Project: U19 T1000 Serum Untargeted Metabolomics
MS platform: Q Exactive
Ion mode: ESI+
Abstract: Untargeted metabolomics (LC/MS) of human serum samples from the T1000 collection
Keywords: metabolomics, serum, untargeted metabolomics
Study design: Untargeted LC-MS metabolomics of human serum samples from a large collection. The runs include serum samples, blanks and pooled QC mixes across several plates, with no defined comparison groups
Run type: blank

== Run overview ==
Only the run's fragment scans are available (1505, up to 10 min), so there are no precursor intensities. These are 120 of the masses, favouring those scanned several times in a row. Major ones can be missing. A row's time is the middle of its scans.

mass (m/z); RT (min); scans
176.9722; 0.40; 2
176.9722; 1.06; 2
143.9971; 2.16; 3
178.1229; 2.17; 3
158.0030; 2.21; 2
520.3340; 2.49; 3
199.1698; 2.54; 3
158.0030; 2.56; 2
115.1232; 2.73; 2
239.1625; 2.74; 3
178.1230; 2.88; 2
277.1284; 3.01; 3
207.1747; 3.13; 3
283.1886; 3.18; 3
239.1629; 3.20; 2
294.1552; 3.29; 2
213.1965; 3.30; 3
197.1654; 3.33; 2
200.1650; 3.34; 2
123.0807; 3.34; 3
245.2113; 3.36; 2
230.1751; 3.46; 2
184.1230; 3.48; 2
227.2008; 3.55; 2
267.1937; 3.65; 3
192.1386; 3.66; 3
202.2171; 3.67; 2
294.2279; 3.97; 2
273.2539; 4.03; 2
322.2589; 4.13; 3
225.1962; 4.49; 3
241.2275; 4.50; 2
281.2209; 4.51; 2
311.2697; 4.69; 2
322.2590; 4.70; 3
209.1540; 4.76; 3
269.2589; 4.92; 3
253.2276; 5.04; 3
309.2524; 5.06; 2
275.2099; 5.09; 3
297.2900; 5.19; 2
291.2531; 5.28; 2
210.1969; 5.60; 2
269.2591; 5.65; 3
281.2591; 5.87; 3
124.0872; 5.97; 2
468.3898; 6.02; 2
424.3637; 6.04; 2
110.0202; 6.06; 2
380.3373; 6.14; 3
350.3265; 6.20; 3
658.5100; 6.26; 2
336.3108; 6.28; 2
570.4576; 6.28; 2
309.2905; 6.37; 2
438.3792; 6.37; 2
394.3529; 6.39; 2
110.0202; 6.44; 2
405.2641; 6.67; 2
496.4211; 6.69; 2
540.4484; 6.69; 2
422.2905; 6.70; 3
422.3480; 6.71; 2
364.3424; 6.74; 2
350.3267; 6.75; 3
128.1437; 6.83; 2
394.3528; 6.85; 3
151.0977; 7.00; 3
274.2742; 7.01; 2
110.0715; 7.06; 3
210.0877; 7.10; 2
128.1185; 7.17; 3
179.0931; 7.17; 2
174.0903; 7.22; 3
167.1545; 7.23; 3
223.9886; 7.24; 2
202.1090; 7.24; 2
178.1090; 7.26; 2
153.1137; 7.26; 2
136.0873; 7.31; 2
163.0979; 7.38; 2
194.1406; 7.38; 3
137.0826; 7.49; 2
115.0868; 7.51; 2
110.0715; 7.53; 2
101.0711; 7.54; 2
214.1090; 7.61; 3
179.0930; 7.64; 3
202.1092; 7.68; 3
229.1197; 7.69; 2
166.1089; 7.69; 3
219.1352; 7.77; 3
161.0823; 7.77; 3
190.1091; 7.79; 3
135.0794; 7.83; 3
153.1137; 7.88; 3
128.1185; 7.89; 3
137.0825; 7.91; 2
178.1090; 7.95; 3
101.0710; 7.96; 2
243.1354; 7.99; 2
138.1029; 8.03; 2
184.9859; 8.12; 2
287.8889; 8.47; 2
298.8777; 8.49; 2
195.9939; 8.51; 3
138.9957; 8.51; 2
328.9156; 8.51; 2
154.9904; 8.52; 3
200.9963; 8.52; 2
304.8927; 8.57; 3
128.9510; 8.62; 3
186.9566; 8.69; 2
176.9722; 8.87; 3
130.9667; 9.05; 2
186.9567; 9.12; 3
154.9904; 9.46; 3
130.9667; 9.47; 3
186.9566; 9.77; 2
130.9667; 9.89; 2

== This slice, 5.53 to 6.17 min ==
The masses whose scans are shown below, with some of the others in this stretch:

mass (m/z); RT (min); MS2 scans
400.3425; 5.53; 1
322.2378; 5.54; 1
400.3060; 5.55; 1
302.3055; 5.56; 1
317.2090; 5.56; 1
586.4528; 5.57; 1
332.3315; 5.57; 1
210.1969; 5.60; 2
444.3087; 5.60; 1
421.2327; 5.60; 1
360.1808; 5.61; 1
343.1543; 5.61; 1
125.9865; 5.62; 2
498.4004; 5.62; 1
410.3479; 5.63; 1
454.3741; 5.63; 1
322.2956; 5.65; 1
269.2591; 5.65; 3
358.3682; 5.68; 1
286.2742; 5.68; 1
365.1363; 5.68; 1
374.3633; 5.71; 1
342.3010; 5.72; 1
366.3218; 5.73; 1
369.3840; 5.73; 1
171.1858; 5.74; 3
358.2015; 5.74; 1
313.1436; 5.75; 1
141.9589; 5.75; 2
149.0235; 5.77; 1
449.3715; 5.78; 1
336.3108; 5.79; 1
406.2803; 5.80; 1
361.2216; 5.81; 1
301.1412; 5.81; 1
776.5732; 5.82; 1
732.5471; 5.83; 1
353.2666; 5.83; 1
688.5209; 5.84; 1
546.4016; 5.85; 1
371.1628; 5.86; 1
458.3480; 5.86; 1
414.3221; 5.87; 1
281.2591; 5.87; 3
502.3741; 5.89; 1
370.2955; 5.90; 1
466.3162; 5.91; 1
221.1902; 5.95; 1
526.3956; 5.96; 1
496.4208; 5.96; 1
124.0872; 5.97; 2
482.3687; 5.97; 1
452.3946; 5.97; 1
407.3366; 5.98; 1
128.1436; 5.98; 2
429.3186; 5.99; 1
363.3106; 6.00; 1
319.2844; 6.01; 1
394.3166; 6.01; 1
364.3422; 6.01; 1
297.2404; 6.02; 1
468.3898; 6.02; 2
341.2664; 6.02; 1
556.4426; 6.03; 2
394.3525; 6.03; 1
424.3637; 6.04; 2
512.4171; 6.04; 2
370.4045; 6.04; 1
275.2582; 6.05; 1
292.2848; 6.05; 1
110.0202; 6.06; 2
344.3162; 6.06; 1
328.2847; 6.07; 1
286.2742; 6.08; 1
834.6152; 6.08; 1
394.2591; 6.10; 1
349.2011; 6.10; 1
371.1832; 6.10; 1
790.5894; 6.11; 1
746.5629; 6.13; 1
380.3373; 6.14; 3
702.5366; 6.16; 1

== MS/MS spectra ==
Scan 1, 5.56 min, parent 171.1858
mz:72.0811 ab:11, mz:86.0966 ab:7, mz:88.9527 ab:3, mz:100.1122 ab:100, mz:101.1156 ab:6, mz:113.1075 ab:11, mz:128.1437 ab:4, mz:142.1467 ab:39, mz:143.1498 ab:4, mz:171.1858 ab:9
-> Ion C10H23N2+, likely [M+H]+ of C10H22N2; structure open. (p = 0.88).
Candidates for C10H22N2 [M+H]+, with the chance of each: N,N,N',N'-tetraethylethene-1,2-diamine, CCN(C=CN(CC)CC)CC: 0.17; none of these: 0.83
Peak assignments: m/z 171.1858 C10H23N2+ (precursor); m/z 128.1437 C8H18N+ loss of C2H5N; m/z 113.1075 C6H13N2+ loss of C4H10; m/z 100.1122 C6H14N+ loss of C4H9N; m/z 86.0966 C5H12N+ loss of C5H11N; m/z 72.0811 C4H10N+ loss of C6H13N

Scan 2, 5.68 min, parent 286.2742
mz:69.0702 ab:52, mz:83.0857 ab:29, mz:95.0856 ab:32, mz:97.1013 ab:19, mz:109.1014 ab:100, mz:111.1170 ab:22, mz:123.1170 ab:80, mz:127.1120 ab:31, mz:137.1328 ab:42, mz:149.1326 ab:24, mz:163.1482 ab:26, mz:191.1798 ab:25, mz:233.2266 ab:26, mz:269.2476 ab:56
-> Ion C17H36NO2+, likely [M+NH4]+ of C17H32O2; structure open. (p = 0.97).
Peak assignments: m/z 269.2476 C17H33O2+ loss of NH3; m/z 233.2266 C17H29+ loss of 2 H2O + NH3; m/z 191.1798 C14H23+; m/z 149.1326 C11H17+; m/z 137.1328 C10H17+; m/z 127.1120 C8H15O+ loss of C9H21NO; m/z 123.1170 C9H15+; m/z 111.1170 C8H15+ loss of C9H21NO2; m/z 109.1014 C8H13+; m/z 97.1013 C7H13+ loss of C10H23NO2; m/z 95.0856 C7H11+; m/z 83.0857 C6H11+; m/z 69.0702 C5H9+

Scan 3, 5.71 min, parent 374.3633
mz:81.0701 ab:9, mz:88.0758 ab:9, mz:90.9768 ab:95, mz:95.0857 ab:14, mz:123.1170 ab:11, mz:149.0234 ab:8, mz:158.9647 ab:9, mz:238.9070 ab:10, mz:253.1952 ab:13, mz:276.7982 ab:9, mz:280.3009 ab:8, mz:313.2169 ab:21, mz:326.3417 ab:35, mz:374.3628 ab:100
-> Tentative composition C22H48NO3+. The call may need more than this one scan.

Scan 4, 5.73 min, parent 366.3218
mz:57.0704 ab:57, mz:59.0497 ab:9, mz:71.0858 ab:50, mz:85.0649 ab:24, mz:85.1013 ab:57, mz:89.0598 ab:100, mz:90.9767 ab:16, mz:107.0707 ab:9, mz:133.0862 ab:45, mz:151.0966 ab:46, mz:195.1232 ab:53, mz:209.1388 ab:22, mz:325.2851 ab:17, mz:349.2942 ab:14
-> Ion C19H44NO5+, likely [M+NH4]+ of C19H40O5; structure open. (p = 0.94).
Peak assignments: m/z 209.1388 C9H21O5+ loss of C10H23N; m/z 195.1232 C8H19O5+ loss of C11H25N; m/z 151.0966 C6H15O4+; m/z 107.0707 C4H11O3+; m/z 85.1013 C6H13+; m/z 85.0649 C5H9O+; m/z 71.0858 C5H11+; m/z 59.0497 C3H7O+; m/z 57.0704 C4H9+

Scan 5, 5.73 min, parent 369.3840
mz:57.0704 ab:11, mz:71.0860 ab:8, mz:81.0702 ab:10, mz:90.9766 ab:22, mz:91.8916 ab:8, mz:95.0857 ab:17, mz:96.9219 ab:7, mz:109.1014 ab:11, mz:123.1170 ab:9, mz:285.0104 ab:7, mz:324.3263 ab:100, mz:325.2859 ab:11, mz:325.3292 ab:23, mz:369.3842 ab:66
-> Ion C23H49N2O+, likely [M+H]+ of C23H48N2O; structure open. (p = 0.94).
Candidates for C23H48N2O [M+H]+, with the chance of each: Stearamidopropyl dimethylamine, CCCCCCCCCCCCCCCCCC(=O)NCCCN(C)C: 0.46; N-[3-(dimethylamino)propyl]-16-methylheptadecanamide, CC(C)CCCCCCCCCCCCCCC(=O)NCCCN(C)C: 0.28; none of these: 0.26
Peak assignments: m/z 369.3842 C23H49N2O+ (precursor); m/z 324.3263 C21H42NO+ loss of C2H7N; m/z 123.1170 C9H15+; m/z 109.1014 C8H13+; m/z 95.0857 C7H11+; m/z 81.0702 C6H9+; m/z 71.0860 C5H11+; m/z 57.0704 C4H9+

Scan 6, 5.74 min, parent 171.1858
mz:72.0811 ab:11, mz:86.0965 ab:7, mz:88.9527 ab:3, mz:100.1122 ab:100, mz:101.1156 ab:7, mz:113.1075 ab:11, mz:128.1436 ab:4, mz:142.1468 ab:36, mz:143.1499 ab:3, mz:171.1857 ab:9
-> Ion C10H23N2+, likely [M+H]+ of C10H22N2; structure open. (p = 0.88).
Candidates for C10H22N2 [M+H]+, with the chance of each: N,N,N',N'-tetraethylethene-1,2-diamine, CCN(C=CN(CC)CC)CC: 0.17; none of these: 0.83
Peak assignments: m/z 171.1857 C10H23N2+ (precursor); m/z 113.1075 C6H13N2+ loss of C4H10; m/z 100.1122 C6H14N+ loss of C4H9N; m/z 86.0965 C5H12N+ loss of C5H11N; m/z 72.0811 C4H10N+ loss of C6H13N

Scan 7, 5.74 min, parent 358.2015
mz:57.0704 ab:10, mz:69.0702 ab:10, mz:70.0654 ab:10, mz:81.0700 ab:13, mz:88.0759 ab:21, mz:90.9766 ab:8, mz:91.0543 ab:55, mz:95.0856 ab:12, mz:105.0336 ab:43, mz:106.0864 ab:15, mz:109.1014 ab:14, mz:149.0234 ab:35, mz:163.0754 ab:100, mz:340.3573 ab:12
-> The ion is C21H28NO4+. (p = 1.00).
Peak assignments: m/z 163.0754 C10H11O2+ loss of C11H17NO2; m/z 149.0234 C8H5O3+; m/z 109.1014 C8H13+; m/z 105.0336 C7H5O+; m/z 95.0856 C7H11+; m/z 91.0543 C7H7+; m/z 81.0700 C6H9+; m/z 69.0702 C5H9+; m/z 57.0704 C4H9+

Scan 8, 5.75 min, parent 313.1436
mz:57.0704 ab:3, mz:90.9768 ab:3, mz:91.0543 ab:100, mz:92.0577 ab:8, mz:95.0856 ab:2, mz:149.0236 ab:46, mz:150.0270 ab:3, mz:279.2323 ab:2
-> [M+H]+ of C19H20O4: Benzyl butyl phthalate, CCCCOC(=O)c1ccccc1C(=O)OCc1ccccc1, or an isomer much like it. (p = 0.92). Likely class: Benzene and substituted derivatives.
Peak assignments: m/z 149.0236 C8H5O3+ loss of C11H16O; m/z 91.0543 C7H7+

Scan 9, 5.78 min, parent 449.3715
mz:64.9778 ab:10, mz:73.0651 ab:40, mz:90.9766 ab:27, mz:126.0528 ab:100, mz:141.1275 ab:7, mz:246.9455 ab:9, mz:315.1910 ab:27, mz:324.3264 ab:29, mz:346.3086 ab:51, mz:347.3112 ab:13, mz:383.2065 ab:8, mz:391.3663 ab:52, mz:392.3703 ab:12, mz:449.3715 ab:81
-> [M+Na]+ of C25H50N2O3; a weak lead is carboxymethyl-dimethyl-[3-(octadecanoylamino)propyl]azanium, CCCCCCCCCCCCCCCCCC(=O)NCCC[N+](C)(C)CC(=O)[O-] or something close to it. This scan alone may not settle the call. (p = 0.52).
Peak assignments: m/z 449.3715 C25H50N2NaO3+ (precursor); m/z 391.3663 C23H48N2NaO+ loss of C2H2O2; m/z 346.3086 C21H41NNaO+ loss of C4H9NO2; m/z 324.3264 C21H42NO+ loss of C4H8NNaO2; m/z 141.1275 C9H17O+; m/z 126.0528 C4H9NNaO2+; m/z 73.0651 C4H9O+

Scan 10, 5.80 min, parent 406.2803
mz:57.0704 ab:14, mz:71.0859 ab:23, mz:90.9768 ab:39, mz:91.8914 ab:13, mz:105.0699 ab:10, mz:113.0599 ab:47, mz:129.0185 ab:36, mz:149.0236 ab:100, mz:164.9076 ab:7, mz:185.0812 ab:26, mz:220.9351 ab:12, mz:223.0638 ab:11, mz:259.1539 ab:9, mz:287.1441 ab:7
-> Ion C20H40NO7+, likely [M+NH4]+ of C20H36O7; structure open. (p = 0.76).
Peak assignments: m/z 259.1539 C13H23O5+ loss of C7H17NO2; m/z 185.0812 C9H13O4+; m/z 149.0236 C8H5O3+; m/z 129.0185 C5H5O4+; m/z 113.0599 C6H9O2+; m/z 105.0699 C8H9+; m/z 71.0859 C5H11+; m/z 57.0704 C4H9+

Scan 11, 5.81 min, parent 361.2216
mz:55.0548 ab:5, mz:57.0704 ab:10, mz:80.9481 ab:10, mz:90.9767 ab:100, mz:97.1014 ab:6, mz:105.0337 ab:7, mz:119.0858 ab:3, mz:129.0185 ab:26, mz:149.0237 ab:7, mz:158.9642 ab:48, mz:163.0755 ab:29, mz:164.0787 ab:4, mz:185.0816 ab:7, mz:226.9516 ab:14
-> Tentative composition C18H33O7+. This scan alone may not settle the call. Some main peaks are unassigned, so the spectrum may be mixed.

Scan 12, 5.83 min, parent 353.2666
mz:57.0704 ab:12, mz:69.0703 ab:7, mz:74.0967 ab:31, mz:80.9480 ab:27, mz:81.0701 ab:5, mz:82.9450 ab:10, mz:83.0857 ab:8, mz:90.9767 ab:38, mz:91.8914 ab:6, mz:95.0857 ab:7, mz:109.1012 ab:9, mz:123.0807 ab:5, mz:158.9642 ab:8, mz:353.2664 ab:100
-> The ion is C19H38NaO4+. Another ion of the same compound would help confirm this.

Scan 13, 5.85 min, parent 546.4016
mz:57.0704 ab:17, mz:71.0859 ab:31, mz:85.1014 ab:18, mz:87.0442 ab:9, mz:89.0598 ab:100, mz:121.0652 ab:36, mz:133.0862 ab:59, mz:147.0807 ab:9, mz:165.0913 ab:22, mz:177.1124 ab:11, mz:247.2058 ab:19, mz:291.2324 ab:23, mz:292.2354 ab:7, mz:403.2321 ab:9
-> [M+NH4]+ of C29H52O8; a weak lead is CCCCCCCCCc1ccc(OCCOCCOCCOCCOCCOCCOCCO)cc1 or something close to it. (p = 0.52).
Candidates for C29H52O8 [M+NH4]+, with the chance of each: CCCCCCCCCc1ccc(OCCOCCOCCOCCOCCOCCOCCO)cc1: 0.22; CCCCCCC(C)(C)c1ccc(OCCOCCOCCOCCOCCOCCOCCO)cc1: 0.18; none of these: 0.60
Peak assignments: m/z 403.2321 C20H35O8+ loss of C9H21N; m/z 291.2324 C19H31O2+; m/z 247.2058 C17H27O+; m/z 165.0913 C10H13O2+; m/z 147.0807 C10H11O+; m/z 121.0652 C8H9O+; m/z 87.0442 C4H7O2+; m/z 85.1014 C6H13+; m/z 71.0859 C5H11+; m/z 57.0704 C4H9+

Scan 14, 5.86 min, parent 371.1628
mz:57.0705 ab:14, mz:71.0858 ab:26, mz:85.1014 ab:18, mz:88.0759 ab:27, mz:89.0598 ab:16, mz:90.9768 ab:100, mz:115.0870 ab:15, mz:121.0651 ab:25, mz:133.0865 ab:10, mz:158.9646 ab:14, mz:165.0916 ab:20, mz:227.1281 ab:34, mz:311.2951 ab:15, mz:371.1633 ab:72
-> Fragments with one fitting formula: 165.0916 C10H13O2+, 133.0865 C6H13O3+, 121.0651 C8H9O+, 115.0870 C5H11N2O+, 89.0598 C4H9O2+, 88.0759 C4H10NO+, 85.1014 C6H13+, 71.0858 C5H11+.

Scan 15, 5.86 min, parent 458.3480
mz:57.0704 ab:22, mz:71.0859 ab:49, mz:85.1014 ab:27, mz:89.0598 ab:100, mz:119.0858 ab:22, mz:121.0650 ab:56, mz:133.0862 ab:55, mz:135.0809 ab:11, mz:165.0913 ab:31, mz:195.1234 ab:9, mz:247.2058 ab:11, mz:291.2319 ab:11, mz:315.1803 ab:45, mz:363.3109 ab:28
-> [M+NH4]+ of C25H44O6; a weak lead is CCCCCCCCCc1ccc(OCCOCCOCCOCCOCCO)cc1 or something close to it. (p = 0.51). Likely class: Benzene and substituted derivatives.
Candidates for C25H44O6 [M+NH4]+, with the chance of each: CCCCCCCCCc1ccc(OCCOCCOCCOCCOCCO)cc1: 0.17; CCCCCCC(C)(C)c1ccc(OCCOCCOCCOCCOCCO)cc1: 0.13; none of these: 0.70
Peak assignments: m/z 363.3109 C20H43O5+ loss of C5H5NO; m/z 315.1803 C16H27O6+ loss of C9H21N; m/z 247.2058 C17H27O+; m/z 195.1234 C8H19O5+; m/z 165.0913 C10H13O2+; m/z 135.0809 C9H11O+; m/z 121.0650 C8H9O+; m/z 119.0858 C9H11+; m/z 85.1014 C6H13+; m/z 71.0859 C5H11+; m/z 57.0704 C4H9+

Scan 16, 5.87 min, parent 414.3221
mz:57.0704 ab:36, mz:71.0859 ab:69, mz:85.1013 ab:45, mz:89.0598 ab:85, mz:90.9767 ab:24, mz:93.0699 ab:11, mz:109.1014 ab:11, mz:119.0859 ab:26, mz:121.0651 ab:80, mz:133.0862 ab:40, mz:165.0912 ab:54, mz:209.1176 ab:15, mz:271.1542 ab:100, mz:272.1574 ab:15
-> [M+NH4]+ of C23H40O5; a weak lead is nonoxynol 4, CCCCCCCCCc1ccc(OCCOCCOCCOCCO)cc1 or something close to it. (p = 0.51).
Peak assignments: m/z 271.1542 C14H23O5+ loss of C9H21N; m/z 209.1176 C12H17O3+; m/z 165.0912 C10H13O2+; m/z 121.0651 C8H9O+; m/z 119.0859 C9H11+; m/z 109.1014 C8H13+; m/z 93.0699 C7H9+; m/z 85.1013 C6H13+; m/z 71.0859 C5H11+; m/z 57.0704 C4H9+

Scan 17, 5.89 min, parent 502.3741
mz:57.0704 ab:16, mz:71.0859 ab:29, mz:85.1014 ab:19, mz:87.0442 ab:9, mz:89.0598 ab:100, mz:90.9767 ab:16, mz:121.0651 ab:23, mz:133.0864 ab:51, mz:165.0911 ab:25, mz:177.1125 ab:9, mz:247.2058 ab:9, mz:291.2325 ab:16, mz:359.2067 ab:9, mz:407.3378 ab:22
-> Ion C27H52NO7+, likely [M+NH4]+ of C27H48O7; structure open. (p = 0.91).
Candidates for C27H48O7 [M+NH4]+, with the chance of each: CCCCCCC(C)(C)c1ccc(OCCOCCOCCOCCOCCOCCO)cc1: 0.21; CCCCCCCCCc1ccc(OCCOCCOCCOCCOCCOCCO)cc1: 0.14; none of these: 0.65
Peak assignments: m/z 407.3378 C22H47O6+ loss of C5H5NO; m/z 359.2067 C18H31O7+ loss of C9H21N; m/z 247.2058 C17H27O+; m/z 165.0911 C10H13O2+; m/z 121.0651 C8H9O+; m/z 87.0442 C4H7O2+; m/z 85.1014 C6H13+; m/z 71.0859 C5H11+; m/z 57.0704 C4H9+

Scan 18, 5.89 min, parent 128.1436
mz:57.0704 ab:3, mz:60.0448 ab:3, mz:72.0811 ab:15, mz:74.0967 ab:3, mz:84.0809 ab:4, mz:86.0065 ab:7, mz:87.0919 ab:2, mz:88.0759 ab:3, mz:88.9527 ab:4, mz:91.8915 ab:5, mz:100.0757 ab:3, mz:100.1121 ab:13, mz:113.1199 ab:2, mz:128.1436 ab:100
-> Ion C8H18N+, likely [M+H]+ of C8H17N; structure open. (p = 0.83).
Peak assignments: m/z 128.1436 C8H18N+ (precursor); m/z 100.1121 C6H14N+ loss of C2H4; m/z 84.0809 C5H10N+ loss of C3H8; m/z 74.0967 C4H12N+ loss of C4H6; m/z 72.0811 C4H10N+ loss of C4H8; m/z 57.0704 C4H9+ loss of C4H9N

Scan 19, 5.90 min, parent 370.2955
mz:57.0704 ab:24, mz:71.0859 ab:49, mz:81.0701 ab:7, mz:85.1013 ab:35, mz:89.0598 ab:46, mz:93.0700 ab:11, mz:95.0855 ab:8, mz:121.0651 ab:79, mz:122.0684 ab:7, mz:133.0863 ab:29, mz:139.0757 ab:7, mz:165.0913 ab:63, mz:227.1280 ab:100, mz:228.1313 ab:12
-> Ion C21H40NO4+, likely [M+NH4]+ of C21H36O4; structure open. (p = 0.97).
Peak assignments: m/z 227.1280 C12H19O4+ loss of C9H21N; m/z 165.0913 C10H13O2+; m/z 139.0757 C8H11O2+; m/z 121.0651 C8H9O+; m/z 95.0855 C7H11+; m/z 93.0700 C7H9+; m/z 85.1013 C6H13+; m/z 81.0701 C6H9+; m/z 71.0859 C5H11+; m/z 57.0704 C4H9+

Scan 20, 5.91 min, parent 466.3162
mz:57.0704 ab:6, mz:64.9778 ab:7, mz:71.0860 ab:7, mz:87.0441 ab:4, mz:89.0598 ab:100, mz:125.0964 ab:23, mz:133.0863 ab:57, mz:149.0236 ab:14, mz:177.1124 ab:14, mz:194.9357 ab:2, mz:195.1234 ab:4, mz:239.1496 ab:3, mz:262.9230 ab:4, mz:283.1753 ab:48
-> Ion C26H44NO6+, likely [M+NH4]+ of C26H40O6; structure open. (p = 0.78).
Peak assignments: m/z 149.0236 C8H5O3+; m/z 125.0964 C8H13O+; m/z 71.0860 C5H11+; m/z 57.0704 C4H9+

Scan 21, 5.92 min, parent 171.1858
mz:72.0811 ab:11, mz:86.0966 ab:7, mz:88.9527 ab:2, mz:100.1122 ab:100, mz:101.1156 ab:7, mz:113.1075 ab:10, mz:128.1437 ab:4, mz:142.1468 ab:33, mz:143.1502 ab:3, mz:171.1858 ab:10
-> Ion C10H23N2+, likely [M+H]+ of C10H22N2; structure open. (p = 0.88).
Candidates for C10H22N2 [M+H]+, with the chance of each: N,N,N',N'-tetraethylethene-1,2-diamine, CCN(C=CN(CC)CC)CC: 0.17; none of these: 0.83
Peak assignments: m/z 171.1858 C10H23N2+ (precursor); m/z 128.1437 C8H18N+ loss of C2H5N; m/z 113.1075 C6H13N2+ loss of C4H10; m/z 100.1122 C6H14N+ loss of C4H9N; m/z 86.0966 C5H12N+ loss of C5H11N; m/z 72.0811 C4H10N+ loss of C6H13N

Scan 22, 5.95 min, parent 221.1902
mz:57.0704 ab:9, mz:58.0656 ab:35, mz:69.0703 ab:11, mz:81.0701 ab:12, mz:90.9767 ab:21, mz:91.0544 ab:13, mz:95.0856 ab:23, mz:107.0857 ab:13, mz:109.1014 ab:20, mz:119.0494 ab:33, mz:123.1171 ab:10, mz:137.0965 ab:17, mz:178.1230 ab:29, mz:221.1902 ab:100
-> Ion C15H25O+, likely [M+H]+ of C15H24O; structure open. (p = 0.81).
Peak assignments: m/z 221.1902 C15H25O+ (precursor); m/z 137.0965 C9H13O+ loss of C6H12; m/z 123.1171 C9H15+ loss of C6H10O; m/z 109.1014 C8H13+ loss of C7H12O; m/z 107.0857 C8H11+ loss of C7H14O; m/z 95.0856 C7H11+ loss of C8H14O; m/z 91.0544 C7H7+ loss of C8H18O; m/z 81.0701 C6H9+ loss of C9H16O; m/z 69.0703 C5H9+ loss of C10H16O; m/z 57.0704 C4H9+ loss of C11H16O

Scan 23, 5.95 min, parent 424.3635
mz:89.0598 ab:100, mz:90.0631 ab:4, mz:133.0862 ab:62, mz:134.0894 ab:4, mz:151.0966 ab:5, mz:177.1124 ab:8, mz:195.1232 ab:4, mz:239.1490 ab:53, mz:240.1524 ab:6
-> Likely Laureth-5, CCCCCCCCCCCCOCCOCCOCCOCCOCCO or a close isomer (C22H46O6, [M+NH4]+). (p = 0.78).
Candidates for C22H46O6 [M+NH4]+, with the chance of each: Laureth-5, CCCCCCCCCCCCOCCOCCOCCOCCOCCO: 0.49; CCCCCCCCCCC(C)OCCOCCOCCOCCOCCO: 0.17; CCCCCCCCCC(CC)OCCOCCOCCOCCOCCO: 0.09; CCCCCCCC(CCCC)OCCOCCOCCOCCOCCO: 0.04; none of these: 0.21
Peak assignments: m/z 239.1490 C10H23O6+ loss of C12H27N; m/z 151.0966 C6H15O4+

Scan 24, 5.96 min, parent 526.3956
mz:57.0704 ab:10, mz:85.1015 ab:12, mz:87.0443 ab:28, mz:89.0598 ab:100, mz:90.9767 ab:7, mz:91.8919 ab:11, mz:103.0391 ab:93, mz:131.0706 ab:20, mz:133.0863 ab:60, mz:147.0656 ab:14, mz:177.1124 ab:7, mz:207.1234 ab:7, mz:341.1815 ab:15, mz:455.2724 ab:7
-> Ion C26H56NO9+, likely [M+NH4]+ of C26H52O9; structure open. (p = 0.95). Likely class: Carboxylic acids and derivatives.
Candidates for C26H52O9 [M+NH4]+, with the chance of each: CCCCCCCCCCCCOC(=O)COCCOCCOCCOCCOCCOCCO (in silico): 0.12; none of these: 0.88
Peak assignments: m/z 341.1815 C14H29O9+ loss of C12H27N; m/z 207.1234 C9H19O5+; m/z 177.1124 C8H17O4+; m/z 147.0656 C6H11O4+; m/z 133.0863 C6H13O3+; m/z 131.0706 C6H11O3+; m/z 103.0391 C4H7O3+; m/z 89.0598 C4H9O2+; m/z 87.0443 C4H7O2+; m/z 85.1015 C6H13+; m/z 57.0704 C4H9+

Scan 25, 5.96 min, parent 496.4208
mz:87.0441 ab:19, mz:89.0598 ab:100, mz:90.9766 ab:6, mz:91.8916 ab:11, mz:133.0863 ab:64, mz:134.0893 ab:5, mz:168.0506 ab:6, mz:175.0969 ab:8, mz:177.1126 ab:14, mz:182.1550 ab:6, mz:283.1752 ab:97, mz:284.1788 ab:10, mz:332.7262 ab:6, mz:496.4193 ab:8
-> Ion C26H58NO7+, likely [M+NH4]+ of C26H54O7; structure open. (p = 0.88).
Peak assignments: m/z 496.4193 C26H58NO7+ (precursor); m/z 283.1752 C12H27O7+; m/z 182.1550 C11H20NO+; m/z 175.0969 C8H15O4+; m/z 168.0506 C4H10NO6+; m/z 87.0441 C4H7O2+

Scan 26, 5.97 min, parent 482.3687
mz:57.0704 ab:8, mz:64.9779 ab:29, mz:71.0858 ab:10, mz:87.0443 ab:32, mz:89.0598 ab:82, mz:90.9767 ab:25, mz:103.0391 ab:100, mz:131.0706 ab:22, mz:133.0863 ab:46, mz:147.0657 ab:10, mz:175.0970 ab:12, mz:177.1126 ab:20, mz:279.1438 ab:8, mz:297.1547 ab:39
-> Ion C24H52NO8+, likely [M+NH4]+ of C24H48O8; structure open. (p = 0.96).
Peak assignments: m/z 297.1547 C12H25O8+ loss of C12H27N; m/z 177.1126 C8H17O4+; m/z 175.0970 C8H15O4+; m/z 147.0657 C6H11O4+; m/z 133.0863 C6H13O3+; m/z 131.0706 C6H11O3+; m/z 103.0391 C4H7O3+; m/z 89.0598 C4H9O2+; m/z 87.0443 C4H7O2+; m/z 71.0858 C5H11+; m/z 57.0704 C4H9+

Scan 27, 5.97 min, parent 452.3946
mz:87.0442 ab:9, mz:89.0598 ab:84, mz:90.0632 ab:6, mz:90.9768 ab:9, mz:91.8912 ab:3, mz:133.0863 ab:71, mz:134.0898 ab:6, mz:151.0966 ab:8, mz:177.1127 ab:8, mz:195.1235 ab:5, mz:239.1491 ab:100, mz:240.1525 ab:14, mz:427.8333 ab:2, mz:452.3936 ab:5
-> Likely CCCCCCCCCCCCCCOCCOCCOCCOCCOCCO or a close isomer (C24H50O6, [M+NH4]+). (p = 0.73).
Peak assignments: m/z 452.3936 C24H54NO6+ (precursor); m/z 239.1491 C10H23O6+; m/z 195.1235 C8H19O5+; m/z 151.0966 C6H15O4+; m/z 87.0442 C4H7O2+

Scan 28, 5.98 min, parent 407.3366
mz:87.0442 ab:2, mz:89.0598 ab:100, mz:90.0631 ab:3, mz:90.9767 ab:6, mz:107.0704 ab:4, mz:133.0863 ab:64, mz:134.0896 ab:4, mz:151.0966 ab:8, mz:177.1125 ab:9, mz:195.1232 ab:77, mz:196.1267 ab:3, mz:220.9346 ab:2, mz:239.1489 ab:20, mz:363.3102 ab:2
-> Comes out with scan 23, and the two masses fit one molecule, C22H46O6, as [M+NH4]+ there and [M+H]+ here. Tentative: Laureth-5 (C22H46O6, [M+H]+), CCCCCCCCCCCCOCCOCCOCCOCCOCCO, or a close isomer. Chain isomers are possible.
Peak assignments: m/z 239.1489 C10H23O6+ loss of C12H24; m/z 195.1232 C8H19O5+; m/z 151.0966 C6H15O4+

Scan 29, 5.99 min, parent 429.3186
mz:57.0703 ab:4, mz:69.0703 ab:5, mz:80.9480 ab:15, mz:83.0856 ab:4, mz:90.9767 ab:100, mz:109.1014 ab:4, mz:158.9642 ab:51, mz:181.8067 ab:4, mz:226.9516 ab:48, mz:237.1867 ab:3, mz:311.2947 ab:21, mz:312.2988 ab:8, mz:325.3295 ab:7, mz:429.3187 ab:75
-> Appears at about the same time as scan 23, and together they fit one molecule, C22H46O6, as [M+NH4]+ there and [M+Na]+ here. So this ion is probably C22H46NaO6+.

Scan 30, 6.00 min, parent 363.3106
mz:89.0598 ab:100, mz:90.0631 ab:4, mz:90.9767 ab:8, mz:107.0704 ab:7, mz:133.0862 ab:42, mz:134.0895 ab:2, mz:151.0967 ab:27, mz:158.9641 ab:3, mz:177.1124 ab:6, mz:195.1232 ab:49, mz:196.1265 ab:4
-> Ion C20H43O5+, likely [M+H]+ of C20H42O5; structure open. (p = 0.98).
Peak assignments: m/z 195.1232 C8H19O5+ loss of C12H24; m/z 151.0967 C6H15O4+; m/z 107.0704 C4H11O3+

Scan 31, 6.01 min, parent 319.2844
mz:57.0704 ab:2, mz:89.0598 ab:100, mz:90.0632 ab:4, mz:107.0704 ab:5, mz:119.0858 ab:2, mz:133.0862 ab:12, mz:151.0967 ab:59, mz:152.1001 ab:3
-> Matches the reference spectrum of Triethylene Glycol Monododecyl Ether. Formula C18H38O4, ion [M+H]+, structure CCCCCCCCCCCCOCCOCCOCCO. The spectrum does not place double bonds or branches.
Peak assignments: m/z 151.0967 C6H15O4+ loss of C12H24; m/z 107.0704 C4H11O3+; m/z 57.0704 C4H9+

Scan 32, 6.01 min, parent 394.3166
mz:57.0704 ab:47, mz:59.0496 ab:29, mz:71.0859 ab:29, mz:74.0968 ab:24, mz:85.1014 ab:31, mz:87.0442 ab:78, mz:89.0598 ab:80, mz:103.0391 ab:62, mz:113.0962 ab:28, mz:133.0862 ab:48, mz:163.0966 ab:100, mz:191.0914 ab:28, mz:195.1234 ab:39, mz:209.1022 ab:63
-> The ion is C20H44NO6+. (p = 0.98).
Peak assignments: m/z 209.1022 C8H17O6+ loss of C12H27N; m/z 195.1234 C8H19O5+ loss of C12H25NO; m/z 191.0914 C8H15O5+; m/z 163.0966 C7H15O4+; m/z 133.0862 C6H13O3+; m/z 113.0962 C7H13O+; m/z 103.0391 C4H7O3+; m/z 89.0598 C4H9O2+; m/z 87.0442 C4H7O2+; m/z 85.1014 C6H13+; m/z 71.0859 C5H11+; m/z 59.0496 C3H7O+; m/z 57.0704 C4H9+

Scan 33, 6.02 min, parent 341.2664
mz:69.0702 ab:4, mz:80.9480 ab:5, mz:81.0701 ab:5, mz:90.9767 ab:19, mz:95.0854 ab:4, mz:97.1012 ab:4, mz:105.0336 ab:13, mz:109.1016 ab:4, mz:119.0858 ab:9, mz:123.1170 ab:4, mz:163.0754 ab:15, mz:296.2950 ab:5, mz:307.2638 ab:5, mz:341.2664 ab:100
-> Comes out with scan 31, and the two masses fit one molecule, C18H38O4, as [M+H]+ there and [M+Na]+ here. So this ion is probably C18H38NaO4+.

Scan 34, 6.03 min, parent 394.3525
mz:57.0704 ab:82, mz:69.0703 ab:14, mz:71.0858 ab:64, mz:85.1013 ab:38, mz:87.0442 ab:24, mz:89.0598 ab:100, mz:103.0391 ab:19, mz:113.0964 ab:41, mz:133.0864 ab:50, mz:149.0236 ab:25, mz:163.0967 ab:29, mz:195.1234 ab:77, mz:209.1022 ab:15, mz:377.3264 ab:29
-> Ion C21H48NO5+, likely [M+NH4]+ of C21H44O5; structure open. (p = 0.95). Likely class: Organooxygen compounds.
Peak assignments: m/z 377.3264 C21H45O5+ loss of NH3; m/z 195.1234 C8H19O5+ loss of C13H29N; m/z 163.0967 C7H15O4+; m/z 113.0964 C7H13O+; m/z 103.0391 C4H7O3+; m/z 87.0442 C4H7O2+; m/z 85.1013 C6H13+; m/z 71.0858 C5H11+; m/z 69.0703 C5H9+; m/z 57.0704 C4H9+

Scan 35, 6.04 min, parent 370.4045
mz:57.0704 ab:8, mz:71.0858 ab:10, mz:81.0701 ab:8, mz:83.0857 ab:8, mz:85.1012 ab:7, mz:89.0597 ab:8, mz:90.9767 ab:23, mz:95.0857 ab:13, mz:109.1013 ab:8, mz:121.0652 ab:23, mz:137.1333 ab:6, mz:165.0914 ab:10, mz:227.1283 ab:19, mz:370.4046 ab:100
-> Fragments with one fitting formula: 165.0914 C10H13O2+, 121.0652 C8H9O+, 109.1013 C8H13+, 95.0857 C7H11+, 89.0597 C4H9O2+, 85.1012 C6H13+, 83.0857 C6H11+, 81.0701 C6H9+, 71.0858 C5H11+, 57.0704 C4H9+.

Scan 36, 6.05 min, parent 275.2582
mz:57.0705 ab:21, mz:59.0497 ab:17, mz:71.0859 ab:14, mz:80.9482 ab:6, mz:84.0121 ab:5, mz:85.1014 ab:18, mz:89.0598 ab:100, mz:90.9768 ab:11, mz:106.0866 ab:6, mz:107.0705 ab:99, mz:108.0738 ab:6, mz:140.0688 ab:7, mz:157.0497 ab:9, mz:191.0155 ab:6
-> [M+H]+ of C16H34O3; a weak lead is 2-(2-dodecoxyethoxy)ethanol, CCCCCCCCCCCCOCCOCCO or something close to it. (p = 0.62).
Peak assignments: m/z 107.0705 C4H11O3+ loss of C12H24; m/z 85.1014 C6H13+ loss of C10H22O3; m/z 71.0859 C5H11+; m/z 59.0497 C3H7O+; m/z 57.0705 C4H9+

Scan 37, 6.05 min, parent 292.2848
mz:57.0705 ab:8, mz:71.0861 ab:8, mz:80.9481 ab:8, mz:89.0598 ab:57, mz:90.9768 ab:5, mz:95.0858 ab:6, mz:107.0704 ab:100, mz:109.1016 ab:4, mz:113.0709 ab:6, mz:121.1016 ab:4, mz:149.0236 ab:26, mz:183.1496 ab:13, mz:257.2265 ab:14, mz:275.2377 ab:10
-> Comes out with scan 36, and together they fit one molecule, C16H34O3, as [M+H]+ there and [M+NH4]+ here. So this ion is probably C16H38NO3+.
Candidates for C16H34O3 [M+NH4]+, with the chance of each: 2-(2-dodecoxyethoxy)ethanol, CCCCCCCCCCCCOCCOCCO: 0.37; none of these: 0.63
Peak assignments: m/z 121.1016 C9H13+; m/z 107.0704 C4H11O3+ loss of C12H27N; m/z 95.0858 C7H11+; m/z 71.0861 C5H11+; m/z 57.0705 C4H9+

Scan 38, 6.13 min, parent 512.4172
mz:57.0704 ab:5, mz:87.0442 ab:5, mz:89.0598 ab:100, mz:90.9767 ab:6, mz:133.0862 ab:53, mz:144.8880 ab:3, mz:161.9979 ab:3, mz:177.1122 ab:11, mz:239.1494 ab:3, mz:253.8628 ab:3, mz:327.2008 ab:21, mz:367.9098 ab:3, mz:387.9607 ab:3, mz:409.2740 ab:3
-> Ion C26H58NO8+, likely [M+NH4]+ of C26H54O8; structure open. (p = 0.94).
Peak assignments: m/z 177.1122 C8H17O4+; m/z 133.0862 C6H13O3+; m/z 89.0598 C4H9O2+; m/z 87.0442 C4H7O2+; m/z 57.0704 C4H9+

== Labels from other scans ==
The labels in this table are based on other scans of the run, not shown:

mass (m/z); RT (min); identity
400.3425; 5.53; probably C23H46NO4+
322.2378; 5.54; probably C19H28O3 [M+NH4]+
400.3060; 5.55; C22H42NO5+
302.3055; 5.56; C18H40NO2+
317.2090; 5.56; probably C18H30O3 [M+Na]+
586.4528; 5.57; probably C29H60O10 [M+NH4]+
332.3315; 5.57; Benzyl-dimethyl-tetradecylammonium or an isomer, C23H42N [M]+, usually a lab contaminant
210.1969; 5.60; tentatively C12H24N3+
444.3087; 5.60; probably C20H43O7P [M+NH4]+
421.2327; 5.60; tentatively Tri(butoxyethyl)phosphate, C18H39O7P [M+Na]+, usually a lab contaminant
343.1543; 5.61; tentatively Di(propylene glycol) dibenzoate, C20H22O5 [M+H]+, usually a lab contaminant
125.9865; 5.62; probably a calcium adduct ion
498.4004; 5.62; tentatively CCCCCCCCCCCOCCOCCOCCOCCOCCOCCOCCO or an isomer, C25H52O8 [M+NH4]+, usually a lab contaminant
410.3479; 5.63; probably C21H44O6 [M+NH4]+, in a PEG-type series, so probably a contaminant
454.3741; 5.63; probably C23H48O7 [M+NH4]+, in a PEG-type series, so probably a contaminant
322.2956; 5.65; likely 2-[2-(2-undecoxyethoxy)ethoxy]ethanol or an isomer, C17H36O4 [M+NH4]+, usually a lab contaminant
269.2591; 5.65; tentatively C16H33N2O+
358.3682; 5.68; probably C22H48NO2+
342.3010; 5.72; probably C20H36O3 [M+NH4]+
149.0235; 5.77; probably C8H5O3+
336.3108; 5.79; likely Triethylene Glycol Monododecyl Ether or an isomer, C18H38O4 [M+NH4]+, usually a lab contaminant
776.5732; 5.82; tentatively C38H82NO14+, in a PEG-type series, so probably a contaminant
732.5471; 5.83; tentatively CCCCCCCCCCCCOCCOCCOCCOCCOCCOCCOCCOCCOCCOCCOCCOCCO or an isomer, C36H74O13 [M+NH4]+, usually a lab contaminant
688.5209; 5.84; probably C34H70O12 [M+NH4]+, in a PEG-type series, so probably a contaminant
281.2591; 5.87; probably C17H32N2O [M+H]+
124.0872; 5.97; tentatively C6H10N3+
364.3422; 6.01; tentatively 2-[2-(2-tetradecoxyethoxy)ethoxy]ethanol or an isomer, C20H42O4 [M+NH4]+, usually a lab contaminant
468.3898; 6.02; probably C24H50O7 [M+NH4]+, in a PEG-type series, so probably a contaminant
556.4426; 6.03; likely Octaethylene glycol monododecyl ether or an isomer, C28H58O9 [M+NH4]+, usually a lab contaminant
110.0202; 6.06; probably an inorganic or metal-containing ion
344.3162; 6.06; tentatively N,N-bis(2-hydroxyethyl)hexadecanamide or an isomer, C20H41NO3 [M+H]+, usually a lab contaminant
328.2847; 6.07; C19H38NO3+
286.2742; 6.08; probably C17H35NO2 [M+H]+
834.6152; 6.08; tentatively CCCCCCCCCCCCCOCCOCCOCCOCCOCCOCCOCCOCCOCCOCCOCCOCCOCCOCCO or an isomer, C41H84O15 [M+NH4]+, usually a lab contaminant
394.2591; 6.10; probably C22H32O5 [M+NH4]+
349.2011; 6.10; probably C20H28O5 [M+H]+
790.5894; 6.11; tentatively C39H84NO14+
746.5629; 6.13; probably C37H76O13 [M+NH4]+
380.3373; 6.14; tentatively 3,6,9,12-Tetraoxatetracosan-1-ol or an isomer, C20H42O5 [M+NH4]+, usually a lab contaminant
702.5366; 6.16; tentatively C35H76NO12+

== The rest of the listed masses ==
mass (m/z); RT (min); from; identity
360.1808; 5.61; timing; probably [M+NH4]+ of the molecule that gives 343.1543 (tentatively Di(propylene glycol) dibenzoate), usually a lab contaminant
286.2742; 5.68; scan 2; probably C17H32O2 [M+NH4]+
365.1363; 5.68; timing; probably [M+Na]+ of the molecule that gives 343.1543 (tentatively Di(propylene glycol) dibenzoate), usually a lab contaminant
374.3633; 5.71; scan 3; tentatively C22H48NO3+
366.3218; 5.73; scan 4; probably C19H40O5 [M+NH4]+, in a PEG-type series, so probably a contaminant
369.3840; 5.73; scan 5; probably C23H48N2O [M+H]+
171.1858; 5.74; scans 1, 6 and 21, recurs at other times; probably C10H22N2 [M+H]+ (perhaps background, or a peak's tail)
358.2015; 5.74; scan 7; C21H28NO4+
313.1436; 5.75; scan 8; Benzyl butyl phthalate or an isomer, C19H20O4 [M+H]+, usually a lab contaminant
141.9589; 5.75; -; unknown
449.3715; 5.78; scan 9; tentatively carboxymethyl-dimethyl-[3-(octadecanoylamino)propyl]azanium or an isomer, C25H50N2O3 [M+Na]+, usually a lab contaminant
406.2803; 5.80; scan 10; probably C20H36O7 [M+NH4]+
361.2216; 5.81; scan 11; tentatively C18H33O7+ (the spectrum may be mixed)
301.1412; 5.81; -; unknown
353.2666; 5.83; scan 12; probably C19H38NaO4+
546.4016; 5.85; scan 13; tentatively CCCCCCCCCc1ccc(OCCOCCOCCOCCOCCOCCOCCO)cc1 or an isomer, C29H52O8 [M+NH4]+, usually a lab contaminant
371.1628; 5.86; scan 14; unknown
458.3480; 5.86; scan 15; tentatively CCCCCCCCCc1ccc(OCCOCCOCCOCCOCCO)cc1 or an isomer, C25H44O6 [M+NH4]+, usually a lab contaminant
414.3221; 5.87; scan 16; tentatively nonoxynol 4 or an isomer, C23H40O5 [M+NH4]+, usually a lab contaminant
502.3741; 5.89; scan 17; probably C27H48O7 [M+NH4]+, in a PEG-type series, so probably a contaminant
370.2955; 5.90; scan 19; probably C21H36O4 [M+NH4]+, in a PEG-type series, so probably a contaminant
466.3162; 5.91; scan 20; probably C26H40O6 [M+NH4]+
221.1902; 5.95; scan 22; probably C15H24O [M+H]+
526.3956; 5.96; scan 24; probably C26H52O9 [M+NH4]+
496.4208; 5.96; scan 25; probably C26H54O7 [M+NH4]+
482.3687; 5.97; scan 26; probably C24H48O8 [M+NH4]+
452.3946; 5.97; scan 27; likely CCCCCCCCCCCCCCOCCOCCOCCOCCOCCO or an isomer, C24H50O6 [M+NH4]+, usually a lab contaminant
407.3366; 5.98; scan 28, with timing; probably [M+H]+ of the molecule that gives 424.3637 (likely Laureth-5 or an isomer), usually a lab contaminant
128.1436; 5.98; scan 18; probably C8H17N [M+H]+
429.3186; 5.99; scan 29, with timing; probably [M+Na]+ of the molecule that gives 424.3637 (likely Laureth-5 or an isomer), usually a lab contaminant
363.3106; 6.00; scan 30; probably C20H42O5 [M+H]+
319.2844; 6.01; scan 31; putatively Triethylene Glycol Monododecyl Ether or an isomer, C18H38O4 [M+H]+, usually a lab contaminant
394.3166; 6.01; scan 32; C20H44NO6+
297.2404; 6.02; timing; probably [M+Na]+ of the molecule that gives 275.2582 (tentatively 2-(2-dodecoxyethoxy)ethanol or an isomer), usually a lab contaminant
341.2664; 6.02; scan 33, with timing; probably [M+Na]+ of the molecule that gives 319.2844 (putatively Triethylene Glycol Monododecyl Ether or an isomer), usually a lab contaminant
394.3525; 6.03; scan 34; probably C21H44O5 [M+NH4]+, in a PEG-type series, so probably a contaminant
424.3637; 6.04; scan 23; likely Laureth-5 or an isomer, C22H46O6 [M+NH4]+, usually a lab contaminant
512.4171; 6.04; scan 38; probably C26H54O8 [M+NH4]+, in a PEG-type series, so probably a contaminant
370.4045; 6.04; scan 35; unknown
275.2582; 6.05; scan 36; tentatively 2-(2-dodecoxyethoxy)ethanol or an isomer, C16H34O3 [M+H]+, usually a lab contaminant
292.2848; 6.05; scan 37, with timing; probably [M+NH4]+ of the molecule that gives 275.2582 (tentatively 2-(2-dodecoxyethoxy)ethanol or an isomer), usually a lab contaminant
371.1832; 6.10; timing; probably [M+Na]+ of the molecule that gives 349.2011 (C20H28O5)

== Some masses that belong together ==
- At 5.61 min, 3 masses probably come from one molecule, tentatively Di(propylene glycol) dibenzoate (C20H22O5), usually a lab contaminant: 343.1543 [M+H]+, 365.1363 [M+Na]+ and 360.1808 [M+NH4]+.
- At 6.01 min, 2 masses probably come from one molecule, putatively Triethylene Glycol Monododecyl Ether or an isomer (C18H38O4), usually a lab contaminant: 319.2844 [M+H]+ and 341.2664 [M+Na]+.
- At 6.04 min, 3 masses probably come from one molecule, likely Laureth-5 or an isomer (C22H46O6), usually a lab contaminant: 424.3637 [M+NH4]+, 407.3366 [M+H]+ and 429.3186 [M+Na]+.
- At 6.05 min, 3 masses probably come from one molecule, tentatively 2-(2-dodecoxyethoxy)ethanol or an isomer (C16H34O3), usually a lab contaminant: 275.2582 [M+H]+, 297.2404 [M+Na]+ and 292.2848 [M+NH4]+.
- At 6.10 min, 2 masses probably come from one molecule, C20H28O5: 349.2011 [M+H]+ and 371.1832 [M+Na]+.